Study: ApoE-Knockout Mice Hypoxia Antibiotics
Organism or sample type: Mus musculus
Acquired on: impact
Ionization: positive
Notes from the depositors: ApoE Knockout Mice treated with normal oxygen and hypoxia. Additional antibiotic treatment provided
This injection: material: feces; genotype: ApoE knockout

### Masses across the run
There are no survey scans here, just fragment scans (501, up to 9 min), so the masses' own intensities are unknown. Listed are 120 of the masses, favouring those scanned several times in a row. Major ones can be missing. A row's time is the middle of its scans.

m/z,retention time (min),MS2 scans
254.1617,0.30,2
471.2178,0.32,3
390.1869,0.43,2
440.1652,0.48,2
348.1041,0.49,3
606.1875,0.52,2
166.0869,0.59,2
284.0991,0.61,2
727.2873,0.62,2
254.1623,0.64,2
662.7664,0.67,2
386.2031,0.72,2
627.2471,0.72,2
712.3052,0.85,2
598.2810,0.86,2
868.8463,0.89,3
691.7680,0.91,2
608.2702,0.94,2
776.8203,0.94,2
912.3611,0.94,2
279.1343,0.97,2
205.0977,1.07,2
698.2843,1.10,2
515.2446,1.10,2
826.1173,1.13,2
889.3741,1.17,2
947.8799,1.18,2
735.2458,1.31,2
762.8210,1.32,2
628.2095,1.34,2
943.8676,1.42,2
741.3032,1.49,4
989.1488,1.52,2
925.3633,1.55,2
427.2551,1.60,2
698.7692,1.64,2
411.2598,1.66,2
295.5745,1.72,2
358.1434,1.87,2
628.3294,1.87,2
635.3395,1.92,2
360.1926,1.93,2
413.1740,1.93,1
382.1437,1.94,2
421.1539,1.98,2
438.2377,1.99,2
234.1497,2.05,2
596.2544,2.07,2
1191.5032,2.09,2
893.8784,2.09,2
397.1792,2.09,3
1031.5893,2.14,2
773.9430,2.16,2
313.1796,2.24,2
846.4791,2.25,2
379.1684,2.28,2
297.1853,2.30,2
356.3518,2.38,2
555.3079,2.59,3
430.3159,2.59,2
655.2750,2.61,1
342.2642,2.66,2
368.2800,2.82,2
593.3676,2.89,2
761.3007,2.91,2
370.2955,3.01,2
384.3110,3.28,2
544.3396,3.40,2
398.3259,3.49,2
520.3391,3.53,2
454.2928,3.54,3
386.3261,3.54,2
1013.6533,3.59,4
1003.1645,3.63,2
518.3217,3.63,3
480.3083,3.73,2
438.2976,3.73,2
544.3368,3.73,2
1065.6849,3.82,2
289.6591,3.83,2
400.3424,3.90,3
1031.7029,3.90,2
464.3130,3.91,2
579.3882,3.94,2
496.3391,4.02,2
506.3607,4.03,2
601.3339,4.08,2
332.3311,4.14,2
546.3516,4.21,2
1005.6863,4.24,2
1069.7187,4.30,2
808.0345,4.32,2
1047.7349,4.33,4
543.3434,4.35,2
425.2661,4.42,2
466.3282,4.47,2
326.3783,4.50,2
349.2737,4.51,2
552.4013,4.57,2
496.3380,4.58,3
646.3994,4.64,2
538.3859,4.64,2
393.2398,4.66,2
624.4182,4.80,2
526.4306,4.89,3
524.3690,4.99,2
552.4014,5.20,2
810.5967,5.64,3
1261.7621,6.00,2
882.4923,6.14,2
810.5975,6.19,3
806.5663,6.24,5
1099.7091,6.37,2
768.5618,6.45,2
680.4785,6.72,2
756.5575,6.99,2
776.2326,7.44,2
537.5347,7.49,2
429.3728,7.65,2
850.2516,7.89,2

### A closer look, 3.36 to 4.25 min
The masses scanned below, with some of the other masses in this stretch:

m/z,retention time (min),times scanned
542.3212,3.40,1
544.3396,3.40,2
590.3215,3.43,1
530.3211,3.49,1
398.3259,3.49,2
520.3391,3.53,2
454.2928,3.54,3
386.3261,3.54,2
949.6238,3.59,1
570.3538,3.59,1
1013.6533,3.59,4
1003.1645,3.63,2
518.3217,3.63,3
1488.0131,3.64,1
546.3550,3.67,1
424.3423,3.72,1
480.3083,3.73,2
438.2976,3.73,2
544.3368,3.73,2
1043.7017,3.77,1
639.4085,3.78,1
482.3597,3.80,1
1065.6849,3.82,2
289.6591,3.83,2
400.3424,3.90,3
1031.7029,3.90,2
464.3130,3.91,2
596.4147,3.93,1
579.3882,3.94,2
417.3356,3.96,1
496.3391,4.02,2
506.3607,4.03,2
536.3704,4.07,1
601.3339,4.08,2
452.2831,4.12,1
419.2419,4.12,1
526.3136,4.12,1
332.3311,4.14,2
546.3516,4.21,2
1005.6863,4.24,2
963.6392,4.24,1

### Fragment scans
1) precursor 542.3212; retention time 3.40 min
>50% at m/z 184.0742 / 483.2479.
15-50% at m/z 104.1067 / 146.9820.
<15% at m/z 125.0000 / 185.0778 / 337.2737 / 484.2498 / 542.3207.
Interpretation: Best ion formula, uncertain: C26H50NNaO7P+. Class: Glycerophospholipids.
Assigned peaks: 104.1067: C5H14NO+; 146.9820: C2H5NaO4P+; 483.2479: C23H41NaO7P+ (loss of C3H9N); 542.3207: C26H50NNaO7P+ precursor

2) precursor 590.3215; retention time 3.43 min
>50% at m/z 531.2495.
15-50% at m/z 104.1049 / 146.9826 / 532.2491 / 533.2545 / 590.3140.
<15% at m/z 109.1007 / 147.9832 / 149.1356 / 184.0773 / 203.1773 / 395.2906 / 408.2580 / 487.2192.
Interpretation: Tentatively the lipid LPC 22:6 (C30H50NO7P, [M+Na]+).
Assigned peaks: 109.1007: C8H13+; 146.9826: C2H5NaO4P+; 487.2192: C25H37NaO6P+; 531.2495: C27H41NaO7P+ (loss of C3H9N)

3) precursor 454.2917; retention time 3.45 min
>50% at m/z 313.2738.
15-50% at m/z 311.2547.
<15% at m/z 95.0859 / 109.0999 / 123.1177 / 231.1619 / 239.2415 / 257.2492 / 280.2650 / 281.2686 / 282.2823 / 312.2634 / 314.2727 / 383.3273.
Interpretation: Level 3: LPE 16:0 | C21H44NO7P | [M+H]+.
Assigned peaks: 95.0859: C7H11+; 123.1177: C9H15+; 257.2492: C16H33O2+; 280.2650: C18H34NO+; 313.2738: C19H37O3+

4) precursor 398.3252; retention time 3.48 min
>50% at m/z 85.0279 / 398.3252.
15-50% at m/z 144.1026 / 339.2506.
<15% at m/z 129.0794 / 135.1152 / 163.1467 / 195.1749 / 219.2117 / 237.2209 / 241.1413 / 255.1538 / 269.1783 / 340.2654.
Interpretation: Fragments are those of a acylcarnitine. Mass fits CAR 16:1, C23H43NO4, as [M+H]+.
Assigned peaks: 85.0279: C4H5O2+; 144.1026: C7H14NO2+; 195.1749: C13H23O+; 219.2117: C16H27+; 237.2209: C16H29O+; 339.2506: C20H35O4+ (loss of C3H9N); 398.3252: C23H44NO4+ precursor

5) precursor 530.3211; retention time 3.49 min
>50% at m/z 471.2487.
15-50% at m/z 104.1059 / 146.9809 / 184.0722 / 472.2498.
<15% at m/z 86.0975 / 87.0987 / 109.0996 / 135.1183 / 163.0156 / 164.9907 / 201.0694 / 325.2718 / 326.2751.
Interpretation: Probably LPC 17:1, C25H50NO7P, as [M+Na]+.
Assigned peaks: 86.0975: C5H12N+; 104.1059: C5H14NO+; 146.9809: C2H5NaO4P+; 471.2487: C22H41NaO7P+ (loss of C3H9N)

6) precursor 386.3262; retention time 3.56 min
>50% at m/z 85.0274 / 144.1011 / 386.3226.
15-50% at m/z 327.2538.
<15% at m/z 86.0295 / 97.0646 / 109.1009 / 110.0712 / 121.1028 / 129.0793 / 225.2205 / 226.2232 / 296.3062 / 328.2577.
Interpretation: Fragments are those of a acylcarnitine. Mass fits CAR 15:0, C22H43NO4, as [M+H]+.
Assigned peaks: 85.0274: C4H5O2+; 97.0646: C6H9O+; 109.1009: C8H13+; 144.1011: C7H14NO2+; 225.2205: C15H29O+; 327.2538: C19H35O4+ (loss of C3H9N); 386.3226: C22H44NO4+ precursor

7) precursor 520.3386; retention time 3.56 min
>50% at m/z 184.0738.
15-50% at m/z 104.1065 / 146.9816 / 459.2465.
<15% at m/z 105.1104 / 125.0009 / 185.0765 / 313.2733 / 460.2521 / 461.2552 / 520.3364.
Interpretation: Tentatively the lipid LPC 18:2 (C26H50NO7P, [M+H]+).
Assigned peaks: 104.1065: C5H14NO+; 125.0009: C2H6O4P+; 184.0738: C5H15NO4P+; 313.2733: C19H37O3+; 520.3364: C26H51NO7P+ precursor

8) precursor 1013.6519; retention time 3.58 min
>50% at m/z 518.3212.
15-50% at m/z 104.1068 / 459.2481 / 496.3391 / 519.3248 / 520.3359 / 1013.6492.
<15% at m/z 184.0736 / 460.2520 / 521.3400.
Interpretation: Composition C48H100N2NaO14P2+; not identified further. Class: Glycerophospholipids.
Assigned peaks: 104.1068: C5H14NO+; 1013.6492: C48H100N2NaO14P2+ precursor

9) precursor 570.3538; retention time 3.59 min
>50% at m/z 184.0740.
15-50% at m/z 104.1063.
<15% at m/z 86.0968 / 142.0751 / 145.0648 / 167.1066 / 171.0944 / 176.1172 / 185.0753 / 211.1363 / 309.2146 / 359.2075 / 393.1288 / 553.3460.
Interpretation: Lipid: LPC 22:5 (C30H52NO7P, [M+H]+).
Assigned peaks: 86.0968: C5H12N+; 104.1063: C5H14NO+; 145.0648: C10H9O+; 167.1066: C10H15O2+; 184.0740: C5H15NO4P+

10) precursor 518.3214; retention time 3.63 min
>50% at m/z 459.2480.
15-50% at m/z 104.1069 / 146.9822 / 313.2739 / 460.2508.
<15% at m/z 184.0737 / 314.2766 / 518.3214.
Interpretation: Level 3: C24H50NO7P | [M+Na]+ | LPC 16:0 or isomer. Belongs to lysophosphatidylcholine.
Assigned peaks: 104.1069: C5H14NO+; 146.9822: C2H5NaO4P+; 313.2739: C19H37O3+; 459.2480: C21H41NaO7P+ (loss of C3H9N); 518.3214: C24H50NNaO7P+ precursor

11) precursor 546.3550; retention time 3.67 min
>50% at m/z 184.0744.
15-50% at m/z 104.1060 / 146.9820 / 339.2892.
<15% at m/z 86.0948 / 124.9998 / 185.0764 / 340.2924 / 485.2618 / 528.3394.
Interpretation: Probably LPC 20:3, C28H52NO7P, as [M+H]+. This scan alone may not settle the call.
Assigned peaks: 104.1060: C5H14NO+; 124.9998: C2H6O4P+; 339.2892: C21H39O3+

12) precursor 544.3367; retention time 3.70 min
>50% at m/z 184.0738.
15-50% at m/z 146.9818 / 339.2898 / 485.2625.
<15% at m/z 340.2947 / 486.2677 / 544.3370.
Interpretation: Composition C26H52NNaO7P+; not identified further. Class: Glycerophospholipids.
Assigned peaks: 146.9818: C2H5NaO4P+; 339.2898: C21H39O3+; 485.2625: C23H43NaO7P+ (loss of C3H9N); 544.3370: C26H52NNaO7P+ precursor

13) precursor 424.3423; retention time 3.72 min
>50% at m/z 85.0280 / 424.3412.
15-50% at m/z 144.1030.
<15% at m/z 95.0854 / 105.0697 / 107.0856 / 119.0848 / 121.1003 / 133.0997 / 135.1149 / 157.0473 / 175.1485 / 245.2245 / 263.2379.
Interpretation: [M+H]+ of CAR 18:2, C25H45NO4 (rule-based lipid annotation).
Assigned peaks: 85.0280: C4H5O2+; 95.0854: C7H11+; 105.0697: C8H9+; 107.0856: C8H11+; 119.0848: C9H11+; 121.1003: C9H13+; 144.1030: C7H14NO2+; 175.1485: C13H19+; 245.2245: C18H29+; 263.2379: C18H31O+; 424.3412: C25H46NO4+ precursor

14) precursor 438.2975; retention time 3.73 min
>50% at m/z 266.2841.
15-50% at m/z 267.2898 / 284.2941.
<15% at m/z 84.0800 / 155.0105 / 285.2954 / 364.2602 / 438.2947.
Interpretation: Tentative: LPE O-16:1 (C21H44NO6P, [M+H]+). Compound class: ether lysophosphatidylethanolamine.
Assigned peaks: 84.0800: C5H10N+; 155.0105: C3H8O5P+; 266.2841: C18H36N+; 284.2941: C18H38NO+; 364.2602: C18H39NO4P+ (loss of C3H6O2); 438.2947: C21H45NO6P+ precursor

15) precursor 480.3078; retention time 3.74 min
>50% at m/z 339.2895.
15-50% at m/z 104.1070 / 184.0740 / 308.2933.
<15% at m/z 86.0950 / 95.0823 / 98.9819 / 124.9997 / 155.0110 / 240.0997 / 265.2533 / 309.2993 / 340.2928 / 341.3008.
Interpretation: Composition C23H47NO7P+; not identified further. Class: Glycerophospholipids.
Assigned peaks: 104.1070: C5H14NO+; 124.9997: C2H6O4P+; 155.0110: C3H8O5P+; 184.0740: C5H15NO4P+; 240.0997: C8H19NO5P+; 265.2533: C18H33O+; 308.2933: C20H38NO+; 339.2895: C21H39O3+

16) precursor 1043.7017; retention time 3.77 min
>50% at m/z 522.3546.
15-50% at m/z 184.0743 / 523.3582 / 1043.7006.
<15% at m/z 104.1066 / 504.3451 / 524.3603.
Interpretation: Composition C52H105N2O14P2+; not identified further. Much of the strong signal is not assigned to this ion.

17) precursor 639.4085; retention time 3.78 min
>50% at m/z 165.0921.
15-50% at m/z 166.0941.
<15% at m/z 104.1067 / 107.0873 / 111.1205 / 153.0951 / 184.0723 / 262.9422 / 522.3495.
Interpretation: Likely formula C35H58O10 ([M+H]+, ion C35H59O10+). This scan alone may not settle the call.
Assigned peaks: 165.0921: C10H13O2+

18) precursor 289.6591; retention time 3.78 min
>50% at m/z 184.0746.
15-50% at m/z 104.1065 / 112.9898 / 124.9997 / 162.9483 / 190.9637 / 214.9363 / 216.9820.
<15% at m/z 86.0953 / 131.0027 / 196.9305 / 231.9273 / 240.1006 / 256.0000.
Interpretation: Low-mass fragments fit 86.0953 C5H12N+.

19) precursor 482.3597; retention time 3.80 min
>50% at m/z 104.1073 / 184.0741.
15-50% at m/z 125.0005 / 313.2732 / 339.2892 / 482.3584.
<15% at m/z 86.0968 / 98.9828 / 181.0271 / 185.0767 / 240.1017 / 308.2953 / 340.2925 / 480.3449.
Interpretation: C24H52NO6P, [M+H]+: LPC O-16:0 or an isomer (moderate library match). (ether lysophosphatidylcholine).
Assigned peaks: 86.0968: C5H12N+; 104.1073: C5H14NO+; 125.0005: C2H6O4P+; 184.0741: C5H15NO4P+; 482.3584: C24H53NO6P+ precursor

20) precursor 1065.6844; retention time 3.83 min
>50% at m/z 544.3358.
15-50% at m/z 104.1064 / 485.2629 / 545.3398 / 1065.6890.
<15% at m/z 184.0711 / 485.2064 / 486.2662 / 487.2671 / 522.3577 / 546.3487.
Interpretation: Composition C52H104N2NaO14P2+; not identified further. Much of the strong signal is not assigned to this ion.

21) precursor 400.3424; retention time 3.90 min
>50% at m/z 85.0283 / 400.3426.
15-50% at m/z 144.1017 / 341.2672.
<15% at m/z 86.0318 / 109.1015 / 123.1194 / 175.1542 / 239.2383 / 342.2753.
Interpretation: Level 3: CAR 16:0 | C23H45NO4 | [M+H]+.
Assigned peaks: 85.0283: C4H5O2+; 109.1015: C8H13+; 144.1017: C7H14NO2+; 239.2383: C16H31O+; 341.2672: C20H37O4+ (loss of C3H9N); 400.3426: C23H46NO4+ precursor

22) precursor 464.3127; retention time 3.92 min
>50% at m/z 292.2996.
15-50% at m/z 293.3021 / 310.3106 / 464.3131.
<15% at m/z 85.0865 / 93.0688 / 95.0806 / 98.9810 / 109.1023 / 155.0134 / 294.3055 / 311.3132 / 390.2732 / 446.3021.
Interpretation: Likely formula C23H46NO6P ([M+H]+, ion C23H47NO6P+). Class: Glycerophospholipids.
Assigned peaks: 93.0688: C7H9+; 109.1023: C8H13+; 292.2996: C20H38N+; 310.3106: C20H40NO+; 446.3021: C23H45NO5P+ (loss of H2O); 464.3131: C23H47NO6P+ precursor
Structure candidates for C23H46NO6P [M+H]+, most likely first: CCCCCC=CCC=CCCCCCCCCNCCOP(=O)(O)OCC(O)CO (in silico) (0.14); none of these (0.86)

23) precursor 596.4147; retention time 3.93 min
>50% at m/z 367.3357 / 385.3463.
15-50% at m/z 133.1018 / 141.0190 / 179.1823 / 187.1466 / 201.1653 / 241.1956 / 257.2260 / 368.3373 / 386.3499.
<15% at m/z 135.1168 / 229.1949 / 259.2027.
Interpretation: Likely formula C33H54O8 ([M+NH4]+, ion C33H58NO8+). Class: Steroids and steroid derivatives.
Assigned peaks: 133.1018: C10H13+; 135.1168: C10H15+; 141.0190: C6H5O4+; 187.1466: C14H19+; 201.1653: C15H21+; 229.1949: C17H25+; 241.1956: C18H25+; 257.2260: C19H29+; 367.3357: C27H43+; 385.3463: C27H45O+

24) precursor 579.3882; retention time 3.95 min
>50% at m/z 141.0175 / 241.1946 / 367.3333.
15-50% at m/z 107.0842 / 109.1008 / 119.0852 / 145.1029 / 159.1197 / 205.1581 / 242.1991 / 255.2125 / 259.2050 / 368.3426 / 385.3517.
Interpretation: Appears at about the same time as scan 23, and the two masses fit one molecule, C33H54O8, as [M+NH4]+ there and [M+H]+ here. The ion is then C33H55O8+.
Assigned peaks: 107.0842: C8H11+; 109.1008: C8H13+; 119.0852: C9H11+; 141.0175: C6H5O4+; 205.1581: C14H21O+; 241.1946: C18H25+; 255.2125: C19H27+; 259.2050: C18H27O+; 367.3333: C27H43+

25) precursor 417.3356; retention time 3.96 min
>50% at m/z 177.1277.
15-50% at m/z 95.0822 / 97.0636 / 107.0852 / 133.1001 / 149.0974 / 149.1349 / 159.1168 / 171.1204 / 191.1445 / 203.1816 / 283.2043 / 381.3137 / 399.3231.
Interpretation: Likely formula C27H44O3 ([M+H]+, ion C27H45O3+). Class: Steroids and steroid derivatives.
Assigned peaks: 97.0636: C6H9O+; 107.0852: C8H11+; 133.1001: C10H13+; 159.1168: C12H15+; 177.1277: C12H17O+; 191.1445: C13H19O+; 381.3137: C27H41O+ (loss of 2 H2O); 399.3231: C27H43O2+ (loss of H2O)

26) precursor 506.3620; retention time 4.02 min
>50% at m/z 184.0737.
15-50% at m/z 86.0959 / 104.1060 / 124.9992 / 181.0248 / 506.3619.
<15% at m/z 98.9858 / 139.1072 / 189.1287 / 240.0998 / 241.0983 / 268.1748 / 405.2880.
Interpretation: Lipid LPC O-18:2 (C26H52NO6P, [M+H]+); chains and positions are not fixed.
Assigned peaks: 86.0959: C5H12N+; 104.1060: C5H14NO+; 124.9992: C2H6O4P+; 181.0248: C5H10O5P+; 184.0737: C5H15NO4P+; 189.1287: C13H17O+; 240.0998: C8H19NO5P+; 241.0983: C12H18O3P+; 506.3619: C26H53NO6P+ precursor

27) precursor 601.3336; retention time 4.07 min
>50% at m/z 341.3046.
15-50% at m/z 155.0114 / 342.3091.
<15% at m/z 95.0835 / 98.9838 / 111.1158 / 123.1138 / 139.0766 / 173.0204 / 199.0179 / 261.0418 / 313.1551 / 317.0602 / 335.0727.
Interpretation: Probably LPI 18:0, C27H53O12P, as [M+H]+.
Assigned peaks: 98.9838: H4O4P+; 111.1158: C8H15+; 139.0766: C8H11O2+; 155.0114: C3H8O5P+; 173.0204: C3H10O6P+; 313.1551: C16H26O4P+; 335.0727: C9H20O11P+; 341.3046: C21H41O3+

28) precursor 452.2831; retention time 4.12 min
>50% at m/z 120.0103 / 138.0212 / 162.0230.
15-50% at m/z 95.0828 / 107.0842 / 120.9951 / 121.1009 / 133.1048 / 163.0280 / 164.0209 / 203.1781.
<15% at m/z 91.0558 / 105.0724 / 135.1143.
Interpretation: Tentatively CC(=O)NC(CS(=O)CC=C(C)CCC=C(C)CCC=C(C)CCC=C(C)C)C(=O)O (C25H41NO4S, [M+H]+).
Assigned peaks: 105.0724: C5H13S+; 120.0103: C3H6NO2S+; 120.9951: C3H5O3S+; 121.1009: C9H13+; 133.1048: C7H17S+; 138.0212: C3H8NO3S+; 162.0230: C5H8NO3S+; 203.1781: C15H23+
Structure candidates for C25H41NO4S [M+H]+, most likely first: CC(=O)NC(CS(=O)CC=C(C)CCC=C(C)CCC=C(C)CCC=C(C)C)C(=O)O (0.52); none of these (0.48)

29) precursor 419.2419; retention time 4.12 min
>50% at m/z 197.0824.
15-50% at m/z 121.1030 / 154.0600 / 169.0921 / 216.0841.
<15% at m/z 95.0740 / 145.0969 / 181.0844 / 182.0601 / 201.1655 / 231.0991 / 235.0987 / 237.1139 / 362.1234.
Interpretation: Composition C24H35O6+; not identified further. This scan alone may not settle the call.

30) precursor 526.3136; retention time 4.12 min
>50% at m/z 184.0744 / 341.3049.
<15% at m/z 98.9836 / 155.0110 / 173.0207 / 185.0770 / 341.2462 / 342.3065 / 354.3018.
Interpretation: Tentatively the lipid LPS 18:0 (C24H48NO9P, [M+H]+).
Assigned peaks: 98.9836: H4O4P+; 155.0110: C3H8O5P+; 173.0207: C3H10O6P+; 341.3049: C21H41O3+; 354.3018: C21H40NO3+

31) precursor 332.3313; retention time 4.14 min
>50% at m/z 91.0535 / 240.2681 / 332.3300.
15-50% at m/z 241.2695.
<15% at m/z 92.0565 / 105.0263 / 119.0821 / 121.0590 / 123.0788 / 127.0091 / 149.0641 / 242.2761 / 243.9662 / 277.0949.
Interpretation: Composition C23H42N+; not identified further. Class: Benzene and substituted derivatives. This scan alone may not settle the call.
Assigned peaks: 91.0535: C7H7+; 240.2681: C16H34N+ (loss of C7H8); 332.3300: C23H42N+ precursor

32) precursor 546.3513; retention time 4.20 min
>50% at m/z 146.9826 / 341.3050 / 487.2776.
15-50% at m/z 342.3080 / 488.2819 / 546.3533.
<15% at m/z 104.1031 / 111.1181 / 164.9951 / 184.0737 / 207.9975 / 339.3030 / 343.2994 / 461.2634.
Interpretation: Probably LPC 18:0, C26H54NO7P, as [M+Na]+.
Assigned peaks: 111.1181: C8H15+; 146.9826: C2H5NaO4P+; 207.9975: C3H8NNaO6P+; 341.3050: C21H41O3+; 461.2634: C21H43NaO7P+ (loss of C5H11N); 487.2776: C23H45NaO7P+ (loss of C3H9N); 546.3533: C26H54NNaO7P+ precursor

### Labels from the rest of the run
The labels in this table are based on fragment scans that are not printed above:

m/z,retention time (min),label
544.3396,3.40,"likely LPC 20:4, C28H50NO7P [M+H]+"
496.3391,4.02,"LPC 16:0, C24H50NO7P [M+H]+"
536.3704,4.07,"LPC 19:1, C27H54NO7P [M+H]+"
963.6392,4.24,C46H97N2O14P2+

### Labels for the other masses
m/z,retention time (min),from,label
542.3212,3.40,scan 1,tentatively C26H50NNaO7P+
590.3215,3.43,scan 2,"tentatively LPC 22:6, C30H50NO7P [M+Na]+"
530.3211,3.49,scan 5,"likely LPC 17:1, C25H50NO7P [M+Na]+, often an added standard"
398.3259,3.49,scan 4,"CAR 16:1, C23H43NO4 [M+H]+"
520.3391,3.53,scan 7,"tentatively LPC 18:2, C26H50NO7P [M+H]+"
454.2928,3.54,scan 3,"LPE 16:0, C21H44NO7P [M+H]+"
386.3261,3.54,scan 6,"CAR 15:0, C22H43NO4 [M+H]+"
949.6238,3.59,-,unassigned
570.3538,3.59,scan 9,"LPC 22:5, C30H52NO7P [M+H]+"
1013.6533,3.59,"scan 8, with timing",probably [2M+Na]+ of the molecule that gives 518.3217 (tentatively LPC 16:0 or an isomer)
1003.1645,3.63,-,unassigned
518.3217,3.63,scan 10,"tentatively LPC 16:0 or an isomer, C24H50NO7P [M+Na]+"
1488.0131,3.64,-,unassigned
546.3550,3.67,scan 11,"likely LPC 20:3, C28H52NO7P [M+H]+"
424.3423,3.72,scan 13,"CAR 18:2, C25H45NO4 [M+H]+"
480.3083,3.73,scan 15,C23H47NO7P+
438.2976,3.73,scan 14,"tentatively LPE O-16:1 or an isomer, C21H44NO6P [M+H]+"
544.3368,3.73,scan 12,C26H52NNaO7P+
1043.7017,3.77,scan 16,probably C52H105N2O14P2+ (the spectrum may be mixed)
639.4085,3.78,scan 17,probably C35H58O10 [M+H]+
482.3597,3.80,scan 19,"tentatively LPC O-16:0 or an isomer, C24H52NO6P [M+H]+"
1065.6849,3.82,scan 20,probably C52H104N2NaO14P2+ (the spectrum may be mixed)
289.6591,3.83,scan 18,unassigned
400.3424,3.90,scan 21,"CAR 16:0, C23H45NO4 [M+H]+"
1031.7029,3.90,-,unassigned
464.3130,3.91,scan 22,probably C23H46NO6P [M+H]+
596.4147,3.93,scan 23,probably C33H54O8 [M+NH4]+
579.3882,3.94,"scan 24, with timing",probably [M+H]+ of the molecule that gives 596.4147 (C33H54O8)
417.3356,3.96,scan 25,probably C27H44O3 [M+H]+
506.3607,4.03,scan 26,"LPC O-18:2, C26H52NO6P [M+H]+"
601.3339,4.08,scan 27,"likely LPI 18:0, C27H53O12P [M+H]+"
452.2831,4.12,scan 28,"tentatively CC(=O)NC(CS(=O)CC=C(C)CCC=C(C)CCC=C(C)CCC=C(C)C)C(=O)O, C25H41NO4S [M+H]+"
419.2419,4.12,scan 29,probably C24H35O6+
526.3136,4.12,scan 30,"tentatively LPS 18:0, C24H48NO9P [M+H]+"
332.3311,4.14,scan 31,probably C23H42N+
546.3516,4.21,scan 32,"likely LPC 18:0, C26H54NO7P [M+Na]+"
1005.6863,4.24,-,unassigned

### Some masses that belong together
- At 3.63 min, 2 masses probably come from one molecule, tentatively LPC 16:0 or an isomer (C24H50NO7P): 518.3217 [M+Na]+ and 1013.6533 [2M+Na]+.
- At 3.93 min, 2 masses probably come from one molecule, C33H54O8: 596.4147 [M+NH4]+ and 579.3882 [M+H]+.